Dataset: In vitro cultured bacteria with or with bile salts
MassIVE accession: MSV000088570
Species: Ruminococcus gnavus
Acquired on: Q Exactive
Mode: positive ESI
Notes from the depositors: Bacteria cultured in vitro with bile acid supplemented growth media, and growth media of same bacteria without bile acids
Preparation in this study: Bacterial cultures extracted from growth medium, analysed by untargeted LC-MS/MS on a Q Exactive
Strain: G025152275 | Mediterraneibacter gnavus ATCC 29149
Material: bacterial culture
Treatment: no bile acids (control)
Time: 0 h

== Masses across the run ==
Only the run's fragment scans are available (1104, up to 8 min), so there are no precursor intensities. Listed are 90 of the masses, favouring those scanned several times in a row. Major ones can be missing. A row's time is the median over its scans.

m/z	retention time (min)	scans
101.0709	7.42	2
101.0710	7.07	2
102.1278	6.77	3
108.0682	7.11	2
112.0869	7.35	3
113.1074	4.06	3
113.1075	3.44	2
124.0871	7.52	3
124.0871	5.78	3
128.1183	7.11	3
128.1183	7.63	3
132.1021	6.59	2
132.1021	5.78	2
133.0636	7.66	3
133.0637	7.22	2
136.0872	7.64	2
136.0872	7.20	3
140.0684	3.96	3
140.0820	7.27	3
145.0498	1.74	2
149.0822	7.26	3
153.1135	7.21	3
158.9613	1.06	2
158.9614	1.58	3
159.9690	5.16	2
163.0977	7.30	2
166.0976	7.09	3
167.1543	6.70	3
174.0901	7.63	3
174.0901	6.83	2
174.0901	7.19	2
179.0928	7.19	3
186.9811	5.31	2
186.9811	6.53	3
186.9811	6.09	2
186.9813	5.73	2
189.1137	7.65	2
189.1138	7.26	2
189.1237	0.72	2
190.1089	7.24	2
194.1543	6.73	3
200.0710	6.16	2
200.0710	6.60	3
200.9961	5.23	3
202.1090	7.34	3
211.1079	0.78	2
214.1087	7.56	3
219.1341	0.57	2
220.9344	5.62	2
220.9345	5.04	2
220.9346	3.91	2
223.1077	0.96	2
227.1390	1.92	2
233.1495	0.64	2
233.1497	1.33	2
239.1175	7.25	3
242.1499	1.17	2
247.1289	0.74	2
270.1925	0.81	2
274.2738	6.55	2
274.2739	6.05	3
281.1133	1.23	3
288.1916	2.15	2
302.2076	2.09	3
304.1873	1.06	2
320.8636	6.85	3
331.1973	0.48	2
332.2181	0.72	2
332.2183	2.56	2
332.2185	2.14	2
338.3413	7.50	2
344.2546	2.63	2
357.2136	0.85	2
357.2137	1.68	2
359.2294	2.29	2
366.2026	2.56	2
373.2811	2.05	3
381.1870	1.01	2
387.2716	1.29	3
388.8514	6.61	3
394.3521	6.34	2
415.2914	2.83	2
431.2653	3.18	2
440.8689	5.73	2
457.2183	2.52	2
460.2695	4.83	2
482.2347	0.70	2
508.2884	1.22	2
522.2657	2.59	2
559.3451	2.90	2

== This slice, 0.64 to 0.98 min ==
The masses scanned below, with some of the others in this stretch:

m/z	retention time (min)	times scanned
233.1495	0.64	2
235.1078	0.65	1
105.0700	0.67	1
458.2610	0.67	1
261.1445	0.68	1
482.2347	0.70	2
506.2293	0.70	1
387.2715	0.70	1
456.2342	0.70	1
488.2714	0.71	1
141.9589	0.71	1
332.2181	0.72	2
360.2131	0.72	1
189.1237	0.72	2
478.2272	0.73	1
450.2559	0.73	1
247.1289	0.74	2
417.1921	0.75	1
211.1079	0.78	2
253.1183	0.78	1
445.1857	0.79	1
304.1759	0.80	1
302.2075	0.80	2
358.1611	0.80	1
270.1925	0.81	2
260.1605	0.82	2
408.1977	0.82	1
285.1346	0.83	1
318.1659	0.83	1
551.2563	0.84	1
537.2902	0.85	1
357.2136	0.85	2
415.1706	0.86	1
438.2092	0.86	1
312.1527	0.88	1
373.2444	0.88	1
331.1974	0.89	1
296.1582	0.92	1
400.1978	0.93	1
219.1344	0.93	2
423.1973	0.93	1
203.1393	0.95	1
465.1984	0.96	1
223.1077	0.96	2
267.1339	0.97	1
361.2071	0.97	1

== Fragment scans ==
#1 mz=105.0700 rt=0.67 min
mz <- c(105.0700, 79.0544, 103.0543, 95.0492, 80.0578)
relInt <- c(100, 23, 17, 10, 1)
Composition C8H9+; not identified further.

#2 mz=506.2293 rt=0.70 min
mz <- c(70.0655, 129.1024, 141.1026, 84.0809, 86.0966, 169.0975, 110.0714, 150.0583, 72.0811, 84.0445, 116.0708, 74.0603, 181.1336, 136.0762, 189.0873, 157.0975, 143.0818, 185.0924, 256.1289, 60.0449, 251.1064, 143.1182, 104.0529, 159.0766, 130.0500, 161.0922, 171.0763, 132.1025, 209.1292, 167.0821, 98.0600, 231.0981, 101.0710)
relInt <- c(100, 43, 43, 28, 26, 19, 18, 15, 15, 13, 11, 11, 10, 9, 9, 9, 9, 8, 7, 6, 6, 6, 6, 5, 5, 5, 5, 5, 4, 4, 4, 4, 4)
Tentative composition C20H36N5O8S+. Estimated probability 0.53.
Structure candidates for C20H35N5O8S [M+H]+, most likely first: CSCCC(NC(=O)C(NC(=O)C(CO)NC(=O)C1CCCN1C(=O)C(C)N)C(C)O)C(=O)O (in silico) (0.10); other (0.90)
Annotated peaks: 256.1289 C11H18N3O4+; 231.0981 C9H15N2O5+; 209.1292 C11H17N2O2+; 189.0873 C7H13N2O4+; 185.0924 C8H13N2O3+; 181.1336 C10H17N2O+; 171.0763 C7H11N2O3+; 169.0975 C8H13N2O2+; 167.0821 C8H11N2O2+; 161.0922 C6H13N2O3+; 159.0766 C6H11N2O3+; 157.0975 C7H13N2O2+; 150.0583 C5H12NO2S+; 143.1182 C7H15N2O+; 143.0818 C6H11N2O2+; 141.1026 C7H13N2O+; 136.0762 C8H10NO+; 132.1025 C6H14NO2+; 130.0500 C5H8NO3+; 116.0708 C5H10NO2+; 110.0714 C5H8N3+; 104.0529 C4H10NS+; 101.0710 C4H9N2O+; 98.0600 C5H8NO+; 86.0966 C5H12N+; 84.0809 C5H10N+; 84.0445 C4H6NO+; 74.0603 C3H8NO+; 72.0811 C4H10N+; 70.0655 C4H8N+; 60.0449 C2H6NO+

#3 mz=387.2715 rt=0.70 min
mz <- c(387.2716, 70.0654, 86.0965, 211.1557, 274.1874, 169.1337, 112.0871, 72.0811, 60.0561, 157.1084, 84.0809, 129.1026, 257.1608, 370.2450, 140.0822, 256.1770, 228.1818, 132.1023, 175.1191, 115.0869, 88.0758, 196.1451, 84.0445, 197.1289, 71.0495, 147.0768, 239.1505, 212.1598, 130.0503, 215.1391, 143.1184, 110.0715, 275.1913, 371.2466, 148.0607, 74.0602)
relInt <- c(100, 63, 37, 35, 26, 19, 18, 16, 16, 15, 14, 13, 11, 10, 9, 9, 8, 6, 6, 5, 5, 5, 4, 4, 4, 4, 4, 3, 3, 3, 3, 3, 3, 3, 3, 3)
C17H35N6O4+; most likely C17H34N6O4 as [M+H]+. No structure assigned. Estimated probability 0.99. Likely class: Polypeptides.
Structure candidates for C17H34N6O4 [M+H]+, most likely first: Arg-Val-Ile, CCC(C)C(NC(=O)C(NC(=O)C(N)CCCN=C(N)N)C(C)C)C(=O)O (0.17); Arg-Val-Leu, CC(C)CC(NC(=O)C(NC(=O)C(N)CCCN=C(N)N)C(C)C)C(=O)O (0.09); other (0.74)
Annotated peaks: 387.2716 C17H35N6O4+ (precursor); 370.2450 C17H32N5O4+ loss of NH3; 274.1874 C11H24N5O3+; 257.1608 C11H21N4O3+; 256.1770 C11H22N5O2+; 239.1505 C11H19N4O2+; 228.1818 C10H22N5O+; 215.1391 C10H19N2O3+; 211.1557 C10H19N4O+; 197.1289 C10H17N2O2+; 196.1451 C10H18N3O+; 175.1191 C6H15N4O2+; 169.1337 C9H17N2O+; 157.1084 C6H13N4O+; 148.0607 C5H10NO4+; 147.0768 C5H11N2O3+; 143.1184 C7H15N2O+; 140.0822 C6H10N3O+; 132.1023 C6H14NO2+; 130.0503 C5H8NO3+; 115.0869 C5H11N2O+; 112.0871 C5H10N3+; 110.0715 C5H8N3+; 88.0758 C4H10NO+; 86.0965 C5H12N+; 84.0809 C5H10N+; 84.0445 C4H6NO+; 74.0602 C3H8NO+; 72.0811 C4H10N+; 71.0495 C4H7O+; 70.0654 C4H8N+

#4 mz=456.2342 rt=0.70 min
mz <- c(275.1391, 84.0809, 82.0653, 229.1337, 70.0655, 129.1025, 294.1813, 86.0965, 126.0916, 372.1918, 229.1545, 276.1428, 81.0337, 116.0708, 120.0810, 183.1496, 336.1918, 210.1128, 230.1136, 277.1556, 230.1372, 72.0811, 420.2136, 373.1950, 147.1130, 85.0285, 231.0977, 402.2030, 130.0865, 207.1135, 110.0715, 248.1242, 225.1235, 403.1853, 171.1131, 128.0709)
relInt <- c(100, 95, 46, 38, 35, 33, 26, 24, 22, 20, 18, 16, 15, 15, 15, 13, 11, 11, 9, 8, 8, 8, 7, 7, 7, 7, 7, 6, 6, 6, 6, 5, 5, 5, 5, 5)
Tentative composition C21H34N3O8+. Estimated probability 0.56.
Annotated peaks: 420.2136 C21H30N3O6+ loss of 2 H2O; 403.1853 C21H27N2O6+ loss of 2 H2O + NH3; 402.2030 C21H28N3O5+ loss of 3 H2O; 372.1918 C20H26N3O4+; 336.1918 C17H26N3O4+; 294.1813 C15H24N3O3+; 277.1556 C15H21N2O3+; 275.1391 C15H19N2O3+; 248.1242 C9H18N3O5+; 231.0977 C9H15N2O5+; 230.1136 C9H16N3O4+; 229.1545 C11H21N2O3+; 229.1337 C14H17N2O+; 225.1235 C11H17N2O3+; 210.1128 C11H16NO3+; 207.1135 C11H15N2O2+; 183.1496 C10H19N2O+; 171.1131 C8H15N2O2+; 147.1130 C6H15N2O2+; 130.0865 C6H12NO2+; 128.0709 C6H10NO2+; 126.0916 C7H12NO+; 120.0810 C8H10N+; 116.0708 C5H10NO2+; 110.0715 C5H8N3+; 86.0965 C5H12N+; 85.0285 C4H5O2+; 84.0809 C5H10N+; 82.0653 C5H8N+; 81.0337 C5H5O+; 72.0811 C4H10N+; 70.0655 C4H8N+

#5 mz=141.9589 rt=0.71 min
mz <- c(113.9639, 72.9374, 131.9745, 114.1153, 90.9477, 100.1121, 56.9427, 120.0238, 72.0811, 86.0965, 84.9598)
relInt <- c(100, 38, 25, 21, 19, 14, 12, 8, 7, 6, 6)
Likely inorganic or metal-containing ion. Estimated probability 0.80.

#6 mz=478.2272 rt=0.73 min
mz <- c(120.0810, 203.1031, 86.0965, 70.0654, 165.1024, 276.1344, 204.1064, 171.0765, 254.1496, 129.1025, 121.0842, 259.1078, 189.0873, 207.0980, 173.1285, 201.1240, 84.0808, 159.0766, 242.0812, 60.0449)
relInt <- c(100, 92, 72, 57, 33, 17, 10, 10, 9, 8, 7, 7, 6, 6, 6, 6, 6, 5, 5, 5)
By mass alone: 173.1285 C8H17N2O2+, 171.0765 C7H11N2O3+, 165.1024 C9H13N2O+, 120.0810 C8H10N+, 86.0965 C5H12N+, 84.0808 C5H10N+, 70.0654 C4H8N+. Often a marker: 120.0810 (phenylalanine immonium), 86.0965 (leucine or isoleucine immonium), 70.0654 (proline immonium); isomers are possible. Tentative formulas, best first: C20H33N5NaO7+ 0.11. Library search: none.

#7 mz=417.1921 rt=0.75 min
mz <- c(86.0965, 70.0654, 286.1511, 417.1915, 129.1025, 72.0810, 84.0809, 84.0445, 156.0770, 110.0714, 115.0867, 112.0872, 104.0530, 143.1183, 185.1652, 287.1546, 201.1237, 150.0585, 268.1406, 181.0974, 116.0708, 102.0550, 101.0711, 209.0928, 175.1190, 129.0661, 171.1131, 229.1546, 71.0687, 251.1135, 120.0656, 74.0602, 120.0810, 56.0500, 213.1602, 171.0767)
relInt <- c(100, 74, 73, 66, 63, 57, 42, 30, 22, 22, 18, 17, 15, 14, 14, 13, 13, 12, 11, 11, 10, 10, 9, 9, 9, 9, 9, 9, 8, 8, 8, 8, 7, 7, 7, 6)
By mass alone: 171.1131 C8H15N2O2+, 171.0767 C7H11N2O3+, 156.0770 C6H10N3O2+, 143.1183 C7H15N2O+, 129.0661 C5H9N2O2+, 120.0810 C8H10N+, 120.0656 C4H10NO3+, 116.0708 C5H10NO2+, 115.0867 C5H11N2O+, 112.0872 C5H10N3+, 110.0714 C5H8N3+, 102.0550 C4H8NO2+, 101.0711 C4H9N2O+, 86.0965 C5H12N+, 84.0809 C5H10N+, 84.0445 C4H6NO+, 74.0602 C3H8NO+, 72.0810 C4H10N+, 70.0654 C4H8N+, 56.0500 C3H6N+. Often a marker: 110.0714 (histidine immonium), 86.0965 (leucine or isoleucine immonium), 84.0809 (lysine or pipecolate immonium); isomers are possible. Formula: undetermined. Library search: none.

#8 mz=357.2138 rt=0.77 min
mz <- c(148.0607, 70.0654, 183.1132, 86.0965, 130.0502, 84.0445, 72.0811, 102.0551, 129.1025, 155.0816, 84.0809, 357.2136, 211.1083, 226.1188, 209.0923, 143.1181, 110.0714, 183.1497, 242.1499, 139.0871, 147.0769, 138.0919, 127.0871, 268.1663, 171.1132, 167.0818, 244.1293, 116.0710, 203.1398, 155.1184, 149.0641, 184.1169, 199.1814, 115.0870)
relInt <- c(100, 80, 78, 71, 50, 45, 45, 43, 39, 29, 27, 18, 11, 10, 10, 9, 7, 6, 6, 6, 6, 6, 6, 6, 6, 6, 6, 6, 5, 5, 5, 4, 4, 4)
C16H29N4O5+; most likely C16H28N4O5 as [M+H]+. No structure assigned. Estimated probability 0.90.
Annotated peaks: 357.2136 C16H29N4O5+ (precursor); 268.1663 C13H22N3O3+ loss of C3H7NO2; 244.1293 C10H18N3O4+; 242.1499 C11H20N3O3+; 226.1188 C10H16N3O3+; 211.1083 C10H15N2O3+; 209.0923 C10H13N2O3+; 203.1398 C9H19N2O3+; 199.1814 C11H23N2O+; 183.1497 C10H19N2O+; 183.1132 C9H15N2O2+; 171.1132 C8H15N2O2+; 167.0818 C8H11N2O2+; 155.1184 C8H15N2O+; 155.0816 C7H11N2O2+; 148.0607 C5H10NO4+; 147.0769 C5H11N2O3+; 143.1181 C7H15N2O+; 139.0871 C7H11N2O+; 138.0919 C8H12NO+; 130.0502 C5H8NO3+; 127.0871 C6H11N2O+; 116.0710 C5H10NO2+; 115.0870 C5H11N2O+; 110.0714 C5H8N3+; 102.0551 C4H8NO2+; 86.0965 C5H12N+; 84.0809 C5H10N+; 84.0445 C4H6NO+; 72.0811 C4H10N+; 70.0654 C4H8N+

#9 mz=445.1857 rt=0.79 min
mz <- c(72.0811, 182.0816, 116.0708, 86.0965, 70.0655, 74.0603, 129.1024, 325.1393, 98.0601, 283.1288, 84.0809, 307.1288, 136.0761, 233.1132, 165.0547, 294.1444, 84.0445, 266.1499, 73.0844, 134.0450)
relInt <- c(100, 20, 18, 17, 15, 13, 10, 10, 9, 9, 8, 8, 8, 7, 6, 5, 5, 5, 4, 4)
By mass alone: 136.0761 C8H10NO+, 116.0708 C5H10NO2+, 98.0601 C5H8NO+, 86.0965 C5H12N+, 84.0809 C5H10N+, 74.0603 C3H8NO+, 72.0811 C4H10N+, 70.0655 C4H8N+. Often a marker: 86.0965 (leucine or isoleucine immonium); isomers are possible. Formula: undetermined. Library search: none.

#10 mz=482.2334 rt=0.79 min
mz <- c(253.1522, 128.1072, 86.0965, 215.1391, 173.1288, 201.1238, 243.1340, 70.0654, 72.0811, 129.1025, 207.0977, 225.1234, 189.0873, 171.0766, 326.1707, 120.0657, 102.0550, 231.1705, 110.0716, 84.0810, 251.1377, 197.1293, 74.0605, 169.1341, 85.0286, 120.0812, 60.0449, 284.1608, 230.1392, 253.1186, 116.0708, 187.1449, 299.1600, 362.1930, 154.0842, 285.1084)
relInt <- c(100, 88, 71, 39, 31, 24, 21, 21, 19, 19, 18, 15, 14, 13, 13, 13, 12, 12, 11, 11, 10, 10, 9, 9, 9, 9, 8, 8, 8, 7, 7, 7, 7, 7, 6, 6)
By mass alone: 173.1288 C8H17N2O2+, 171.0766 C7H11N2O3+, 169.1341 C9H17N2O+, 128.1072 C7H14NO+, 120.0812 C8H10N+, 120.0657 C4H10NO3+, 116.0708 C5H10NO2+, 110.0716 C5H8N3+, 102.0550 C4H8NO2+, 86.0965 C5H12N+, 85.0286 C4H5O2+, 84.0810 C5H10N+, 74.0605 C3H8NO+, 72.0811 C4H10N+, 70.0654 C4H8N+, 60.0449 C2H6NO+. Often a marker: 86.0965 (leucine or isoleucine immonium), 70.0654 (proline immonium); isomers are possible. Formula: undetermined. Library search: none.

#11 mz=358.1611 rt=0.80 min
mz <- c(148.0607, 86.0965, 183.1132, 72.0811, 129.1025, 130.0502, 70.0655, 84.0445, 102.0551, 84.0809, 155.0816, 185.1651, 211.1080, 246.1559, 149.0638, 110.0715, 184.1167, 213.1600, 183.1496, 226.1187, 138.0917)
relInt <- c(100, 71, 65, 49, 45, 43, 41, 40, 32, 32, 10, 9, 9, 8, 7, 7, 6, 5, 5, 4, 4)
C15H24N3O7+; most likely C15H23N3O7 as [M+H]+. No structure assigned. Estimated probability 0.83.
Annotated peaks: 226.1187 C10H16N3O3+; 213.1600 C11H21N2O2+; 211.1080 C10H15N2O3+; 185.1651 C10H21N2O+; 183.1496 C10H19N2O+; 183.1132 C9H15N2O2+; 155.0816 C7H11N2O2+; 148.0607 C5H10NO4+; 138.0917 C8H12NO+; 130.0502 C5H8NO3+; 110.0715 C5H8N3+; 102.0551 C4H8NO2+; 86.0965 C5H12N+; 84.0809 C5H10N+; 84.0445 C4H6NO+; 72.0811 C4H10N+; 70.0655 C4H8N+

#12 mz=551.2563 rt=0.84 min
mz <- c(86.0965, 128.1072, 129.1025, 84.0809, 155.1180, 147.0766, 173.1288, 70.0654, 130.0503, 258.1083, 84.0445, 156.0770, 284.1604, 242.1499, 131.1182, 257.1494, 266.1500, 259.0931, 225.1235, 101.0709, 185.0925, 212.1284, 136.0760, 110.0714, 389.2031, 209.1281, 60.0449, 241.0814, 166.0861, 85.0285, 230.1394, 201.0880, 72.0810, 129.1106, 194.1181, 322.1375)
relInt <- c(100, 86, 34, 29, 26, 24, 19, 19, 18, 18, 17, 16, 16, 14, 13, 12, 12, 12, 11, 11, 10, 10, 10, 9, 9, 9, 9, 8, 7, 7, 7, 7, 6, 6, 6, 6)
Tentative composition C22H39N4O12+. Estimated probability 0.59.
Annotated peaks: 389.2031 C16H29N4O7+; 284.1604 C13H22N3O4+; 266.1500 C13H20N3O3+; 259.0931 C10H15N2O6+; 258.1083 C10H16N3O5+; 257.1494 C12H21N2O4+; 242.1499 C11H20N3O3+; 241.0814 C10H13N2O5+; 230.1394 C11H20NO4+; 225.1235 C11H17N2O3+; 212.1284 C11H18NO3+; 209.1281 C11H17N2O2+; 201.0880 C8H13N2O4+; 194.1181 C11H16NO2+; 185.0925 C8H13N2O3+; 173.1288 C8H17N2O2+; 166.0861 C9H12NO2+; 156.0770 C6H10N3O2+; 155.1180 C8H15N2O+; 147.0766 C5H11N2O3+; 136.0760 C8H10NO+; 131.1182 C6H15N2O+; 130.0503 C5H8NO3+; 128.1072 C7H14NO+; 110.0714 C5H8N3+; 101.0709 C4H9N2O+; 86.0965 C5H12N+; 85.0285 C4H5O2+; 84.0809 C5H10N+; 84.0445 C4H6NO+; 72.0810 C4H10N+; 70.0654 C4H8N+; 60.0449 C2H6NO+

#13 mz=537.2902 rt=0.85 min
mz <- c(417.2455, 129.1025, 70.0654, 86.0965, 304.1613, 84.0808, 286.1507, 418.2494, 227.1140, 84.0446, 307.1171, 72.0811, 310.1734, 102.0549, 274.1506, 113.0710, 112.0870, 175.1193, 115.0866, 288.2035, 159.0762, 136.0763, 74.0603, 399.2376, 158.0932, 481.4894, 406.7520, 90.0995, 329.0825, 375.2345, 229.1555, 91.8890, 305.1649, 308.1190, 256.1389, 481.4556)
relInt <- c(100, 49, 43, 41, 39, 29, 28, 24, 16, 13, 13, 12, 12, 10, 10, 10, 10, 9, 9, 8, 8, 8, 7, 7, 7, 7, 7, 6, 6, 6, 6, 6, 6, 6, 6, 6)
By mass alone: 159.0762 C6H11N2O3+, 136.0763 C8H10NO+, 115.0866 C5H11N2O+, 113.0710 C5H9N2O+, 112.0870 C5H10N3+, 102.0549 C4H8NO2+, 86.0965 C5H12N+, 84.0808 C5H10N+, 84.0446 C4H6NO+, 74.0603 C3H8NO+, 72.0811 C4H10N+, 70.0654 C4H8N+. Often a marker: 86.0965 (leucine or isoleucine immonium), 84.0808 (lysine or pipecolate immonium), 70.0654 (proline immonium); isomers are possible. Formula: undetermined. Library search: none.

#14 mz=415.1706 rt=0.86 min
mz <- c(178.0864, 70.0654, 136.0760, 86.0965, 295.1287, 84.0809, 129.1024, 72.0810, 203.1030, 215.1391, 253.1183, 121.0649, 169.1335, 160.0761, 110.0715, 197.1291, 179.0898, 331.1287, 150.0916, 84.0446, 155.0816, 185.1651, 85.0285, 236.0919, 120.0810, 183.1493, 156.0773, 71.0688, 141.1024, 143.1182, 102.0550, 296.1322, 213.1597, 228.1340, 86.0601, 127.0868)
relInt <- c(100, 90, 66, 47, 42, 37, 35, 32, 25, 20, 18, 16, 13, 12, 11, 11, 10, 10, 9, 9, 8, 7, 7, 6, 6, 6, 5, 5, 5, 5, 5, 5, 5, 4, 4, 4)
Mass differences fit C6H10O5 to 253.1183. By mass alone: 169.1335 C9H17N2O+, 156.0773 C6H10N3O2+, 155.0816 C7H11N2O2+, 150.0916 C9H12NO+, 143.1182 C7H15N2O+, 141.1024 C7H13N2O+, 136.0760 C8H10NO+, 121.0649 C8H9O+, 120.0810 C8H10N+, 110.0715 C5H8N3+, 102.0550 C4H8NO2+, 86.0965 C5H12N+, 85.0285 C4H5O2+, 84.0809 C5H10N+, 84.0446 C4H6NO+, 72.0810 C4H10N+, 70.0654 C4H8N+. Often a marker: 136.0760 (tyrosine immonium), 86.0965 (leucine or isoleucine immonium), 84.0809 (lysine or pipecolate immonium); isomers are possible. Tentative formulas, best first: C18H27N2O9+ 0.46. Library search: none.

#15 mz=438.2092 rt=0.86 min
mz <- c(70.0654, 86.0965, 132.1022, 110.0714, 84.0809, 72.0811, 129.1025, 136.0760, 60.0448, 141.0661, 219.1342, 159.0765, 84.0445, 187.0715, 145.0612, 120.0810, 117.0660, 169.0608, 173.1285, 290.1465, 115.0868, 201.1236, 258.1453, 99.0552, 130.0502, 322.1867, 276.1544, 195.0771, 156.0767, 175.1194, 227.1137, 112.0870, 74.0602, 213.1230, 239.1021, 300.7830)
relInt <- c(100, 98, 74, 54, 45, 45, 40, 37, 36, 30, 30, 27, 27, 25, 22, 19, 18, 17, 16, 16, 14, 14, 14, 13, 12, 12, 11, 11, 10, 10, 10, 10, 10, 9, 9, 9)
Tentative composition C17H32N3O10+. Estimated probability 0.76.
Annotated peaks: 322.1867 C14H28NO7+; 258.1453 C11H20N3O4+; 239.1021 C11H15N2O4+; 227.1137 C8H19O7+; 219.1342 C9H19N2O4+; 213.1230 C10H17N2O3+; 201.1236 C9H17N2O3+; 195.0771 C9H11N2O3+; 187.0715 C7H11N2O4+; 173.1285 C8H17N2O2+; 169.0608 C7H9N2O3+; 159.0765 C6H11N2O3+; 156.0767 C6H10N3O2+; 145.0612 C5H9N2O3+; 141.0661 C6H9N2O2+; 136.0760 C8H10NO+; 132.1022 C6H14NO2+; 130.0502 C5H8NO3+; 120.0810 C8H10N+; 117.0660 C4H9N2O2+; 115.0868 C5H11N2O+; 112.0870 C5H10N3+; 110.0714 C5H8N3+; 99.0552 C4H7N2O+; 86.0965 C5H12N+; 84.0809 C5H10N+; 84.0445 C4H6NO+; 74.0602 C3H8NO+; 72.0811 C4H10N+; 70.0654 C4H8N+; 60.0448 C2H6NO+

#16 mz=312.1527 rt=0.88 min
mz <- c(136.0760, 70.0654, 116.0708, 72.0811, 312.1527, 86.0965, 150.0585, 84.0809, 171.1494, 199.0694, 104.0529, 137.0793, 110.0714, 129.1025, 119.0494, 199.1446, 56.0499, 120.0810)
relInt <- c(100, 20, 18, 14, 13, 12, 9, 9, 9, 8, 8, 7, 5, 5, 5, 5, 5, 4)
By mass alone: 171.1494 C9H19N2O+, 116.0708 C5H10NO2+, 110.0714 C5H8N3+, 86.0965 C5H12N+, 84.0809 C5H10N+, 72.0811 C4H10N+, 70.0654 C4H8N+. Often a marker: 70.0654 (proline immonium); isomers are possible. Formula: undetermined. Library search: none.

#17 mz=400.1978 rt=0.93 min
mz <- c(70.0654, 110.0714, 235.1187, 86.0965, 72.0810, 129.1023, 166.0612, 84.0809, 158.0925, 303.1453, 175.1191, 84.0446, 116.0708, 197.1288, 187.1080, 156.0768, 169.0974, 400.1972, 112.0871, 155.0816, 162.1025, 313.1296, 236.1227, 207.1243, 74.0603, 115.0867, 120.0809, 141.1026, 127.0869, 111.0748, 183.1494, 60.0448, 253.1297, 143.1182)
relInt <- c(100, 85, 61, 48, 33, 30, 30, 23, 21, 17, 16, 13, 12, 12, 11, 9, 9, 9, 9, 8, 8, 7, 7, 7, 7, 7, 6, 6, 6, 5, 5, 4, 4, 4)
Likely O=C(O)C(Cc1ccccc1)NC(=O)C(Cc1cnc[nH]1)NC(=O)C1CCCN1 or a close isomer (C20H25N5O4, [M+H]+). Estimated probability 0.75. Likely class: Polypeptides.
Annotated peaks: 400.1972 C20H26N5O4+ (precursor); 313.1296 C16H17N4O3+ loss of C4H9NO; 303.1453 C15H19N4O3+ loss of C5H7NO; 253.1297 C11H17N4O3+; 235.1187 C11H15N4O2+; 207.1243 C10H15N4O+; 197.1288 C10H17N2O2+; 187.1080 C8H15N2O3+; 183.1494 C10H19N2O+; 175.1191 C6H15N4O2+; 169.0974 C8H13N2O2+; 166.0612 C7H8N3O2+; 162.1025 C9H12N3+; 158.0925 C6H12N3O2+; 156.0768 C6H10N3O2+; 155.0816 C7H11N2O2+; 143.1182 C7H15N2O+; 141.1026 C7H13N2O+; 127.0869 C6H11N2O+; 120.0809 C8H10N+; 116.0708 C5H10NO2+; 115.0867 C5H11N2O+; 112.0871 C5H10N3+; 110.0714 C5H8N3+; 86.0965 C5H12N+; 84.0809 C5H10N+; 84.0446 C4H6NO+; 74.0603 C3H8NO+; 72.0810 C4H10N+; 70.0654 C4H8N+; 60.0448 C2H6NO+

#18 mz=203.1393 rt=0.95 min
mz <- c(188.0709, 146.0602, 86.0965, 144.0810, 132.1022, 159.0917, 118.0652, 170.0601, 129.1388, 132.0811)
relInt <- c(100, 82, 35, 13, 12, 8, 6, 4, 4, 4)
Tentative composition C9H19N2O3+. Much of the strong signal is not assigned to this ion.

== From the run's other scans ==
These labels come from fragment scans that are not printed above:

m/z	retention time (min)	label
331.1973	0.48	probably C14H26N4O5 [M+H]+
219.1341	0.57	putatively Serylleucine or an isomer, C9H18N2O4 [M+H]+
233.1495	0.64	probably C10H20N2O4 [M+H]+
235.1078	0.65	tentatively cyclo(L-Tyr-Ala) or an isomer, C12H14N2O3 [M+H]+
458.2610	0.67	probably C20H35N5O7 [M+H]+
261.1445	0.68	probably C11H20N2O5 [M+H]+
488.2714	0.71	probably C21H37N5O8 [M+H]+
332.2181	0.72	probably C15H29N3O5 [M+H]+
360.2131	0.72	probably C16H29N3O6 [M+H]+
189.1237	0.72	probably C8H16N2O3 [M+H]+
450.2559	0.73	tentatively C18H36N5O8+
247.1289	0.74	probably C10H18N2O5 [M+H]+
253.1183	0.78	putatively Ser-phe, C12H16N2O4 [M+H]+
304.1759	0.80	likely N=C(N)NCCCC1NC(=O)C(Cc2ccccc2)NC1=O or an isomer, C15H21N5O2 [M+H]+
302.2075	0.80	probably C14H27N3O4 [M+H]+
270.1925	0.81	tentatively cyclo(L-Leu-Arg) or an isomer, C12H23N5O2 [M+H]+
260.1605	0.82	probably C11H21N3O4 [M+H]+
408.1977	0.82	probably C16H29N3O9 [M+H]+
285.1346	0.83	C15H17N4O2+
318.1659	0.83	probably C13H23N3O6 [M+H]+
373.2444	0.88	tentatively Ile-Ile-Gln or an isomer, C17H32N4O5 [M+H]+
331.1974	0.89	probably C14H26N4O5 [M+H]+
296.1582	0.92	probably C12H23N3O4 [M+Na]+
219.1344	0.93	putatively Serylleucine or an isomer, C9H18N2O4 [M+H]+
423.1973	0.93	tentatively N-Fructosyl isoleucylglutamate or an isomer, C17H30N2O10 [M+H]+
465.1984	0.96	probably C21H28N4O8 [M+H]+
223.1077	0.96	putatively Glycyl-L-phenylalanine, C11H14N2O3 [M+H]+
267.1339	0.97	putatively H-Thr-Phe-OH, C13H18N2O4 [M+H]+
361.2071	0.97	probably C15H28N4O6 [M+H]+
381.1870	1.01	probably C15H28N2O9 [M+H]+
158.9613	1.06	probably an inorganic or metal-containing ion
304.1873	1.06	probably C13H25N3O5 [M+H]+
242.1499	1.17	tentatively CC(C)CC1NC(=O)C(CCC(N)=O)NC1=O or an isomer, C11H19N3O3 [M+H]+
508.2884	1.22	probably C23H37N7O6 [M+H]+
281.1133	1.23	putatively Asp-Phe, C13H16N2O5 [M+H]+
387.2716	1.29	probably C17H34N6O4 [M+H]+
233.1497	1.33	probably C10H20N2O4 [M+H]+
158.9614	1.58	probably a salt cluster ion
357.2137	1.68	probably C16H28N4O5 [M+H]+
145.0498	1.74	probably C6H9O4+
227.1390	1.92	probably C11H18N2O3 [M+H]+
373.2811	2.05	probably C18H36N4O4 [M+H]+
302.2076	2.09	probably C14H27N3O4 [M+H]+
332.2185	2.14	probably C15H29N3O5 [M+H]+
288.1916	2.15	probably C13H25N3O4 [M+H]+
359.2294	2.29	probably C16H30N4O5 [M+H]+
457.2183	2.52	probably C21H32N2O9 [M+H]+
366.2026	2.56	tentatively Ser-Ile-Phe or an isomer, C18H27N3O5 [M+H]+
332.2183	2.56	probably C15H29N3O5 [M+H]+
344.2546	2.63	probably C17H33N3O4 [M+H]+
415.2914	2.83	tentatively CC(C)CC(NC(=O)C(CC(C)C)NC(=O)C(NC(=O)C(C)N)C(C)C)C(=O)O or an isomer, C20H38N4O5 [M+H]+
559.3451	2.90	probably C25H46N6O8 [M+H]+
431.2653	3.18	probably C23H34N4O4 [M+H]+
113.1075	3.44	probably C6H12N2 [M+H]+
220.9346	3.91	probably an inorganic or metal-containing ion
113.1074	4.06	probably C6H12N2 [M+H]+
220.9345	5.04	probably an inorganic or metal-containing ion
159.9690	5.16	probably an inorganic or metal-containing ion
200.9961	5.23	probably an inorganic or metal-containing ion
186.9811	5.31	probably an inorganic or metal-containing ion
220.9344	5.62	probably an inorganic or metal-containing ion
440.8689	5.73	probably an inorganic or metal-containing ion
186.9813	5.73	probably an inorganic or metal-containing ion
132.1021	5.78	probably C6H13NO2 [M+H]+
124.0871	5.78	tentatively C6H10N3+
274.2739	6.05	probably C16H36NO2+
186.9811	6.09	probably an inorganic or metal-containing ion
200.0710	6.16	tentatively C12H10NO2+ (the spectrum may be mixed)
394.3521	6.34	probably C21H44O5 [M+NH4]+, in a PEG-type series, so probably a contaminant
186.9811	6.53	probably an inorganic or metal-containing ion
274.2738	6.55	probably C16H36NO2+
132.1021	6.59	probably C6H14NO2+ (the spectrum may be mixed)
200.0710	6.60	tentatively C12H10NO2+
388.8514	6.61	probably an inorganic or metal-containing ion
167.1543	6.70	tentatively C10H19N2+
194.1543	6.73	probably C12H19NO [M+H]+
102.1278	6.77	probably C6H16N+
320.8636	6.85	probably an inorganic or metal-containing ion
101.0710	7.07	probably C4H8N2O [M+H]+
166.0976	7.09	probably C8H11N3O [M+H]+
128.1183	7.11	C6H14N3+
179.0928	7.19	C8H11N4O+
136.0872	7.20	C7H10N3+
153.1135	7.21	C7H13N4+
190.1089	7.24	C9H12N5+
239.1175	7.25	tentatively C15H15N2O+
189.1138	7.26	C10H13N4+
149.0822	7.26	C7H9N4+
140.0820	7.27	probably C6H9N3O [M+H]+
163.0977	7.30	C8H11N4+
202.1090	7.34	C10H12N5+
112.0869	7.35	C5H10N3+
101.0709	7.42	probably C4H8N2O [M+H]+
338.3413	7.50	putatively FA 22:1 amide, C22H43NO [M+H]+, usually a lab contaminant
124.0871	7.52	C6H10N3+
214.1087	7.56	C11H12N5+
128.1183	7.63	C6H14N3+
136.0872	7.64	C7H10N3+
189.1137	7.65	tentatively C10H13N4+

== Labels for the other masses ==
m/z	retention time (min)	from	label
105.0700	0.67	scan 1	probably C8H9+
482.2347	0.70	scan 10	no label
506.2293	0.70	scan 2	tentatively C20H36N5O8S+
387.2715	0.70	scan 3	probably C17H34N6O4 [M+H]+
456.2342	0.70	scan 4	tentatively C21H34N3O8+
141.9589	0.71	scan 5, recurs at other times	probably an inorganic or metal-containing ion (perhaps background, or a peak's tail)
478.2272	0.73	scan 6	no label
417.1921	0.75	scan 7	no label
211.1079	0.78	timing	probably [M+H-2H2O]+ of the molecule that gives 247.1289 (C10H18N2O5)
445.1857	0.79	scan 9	no label
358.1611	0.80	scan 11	probably C15H23N3O7 [M+H]+
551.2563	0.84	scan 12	tentatively C22H39N4O12+
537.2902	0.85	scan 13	no label
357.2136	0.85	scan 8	probably C16H28N4O5 [M+H]+
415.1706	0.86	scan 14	no label
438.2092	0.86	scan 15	tentatively C17H32N3O10+
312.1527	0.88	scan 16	no label
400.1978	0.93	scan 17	likely O=C(O)C(Cc1ccccc1)NC(=O)C(Cc1cnc[nH]1)NC(=O)C1CCCN1 or an isomer, C20H25N5O4 [M+H]+
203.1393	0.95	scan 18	tentatively C9H19N2O3+ (the spectrum may be mixed)
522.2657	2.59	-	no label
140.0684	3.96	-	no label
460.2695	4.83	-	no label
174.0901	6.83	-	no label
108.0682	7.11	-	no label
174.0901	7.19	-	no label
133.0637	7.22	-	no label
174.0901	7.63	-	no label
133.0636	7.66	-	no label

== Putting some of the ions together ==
- At 0.74 min, 2 masses probably come from one molecule, C10H18N2O5: 247.1289 [M+H]+ and 211.1079 [M+H-2H2O]+.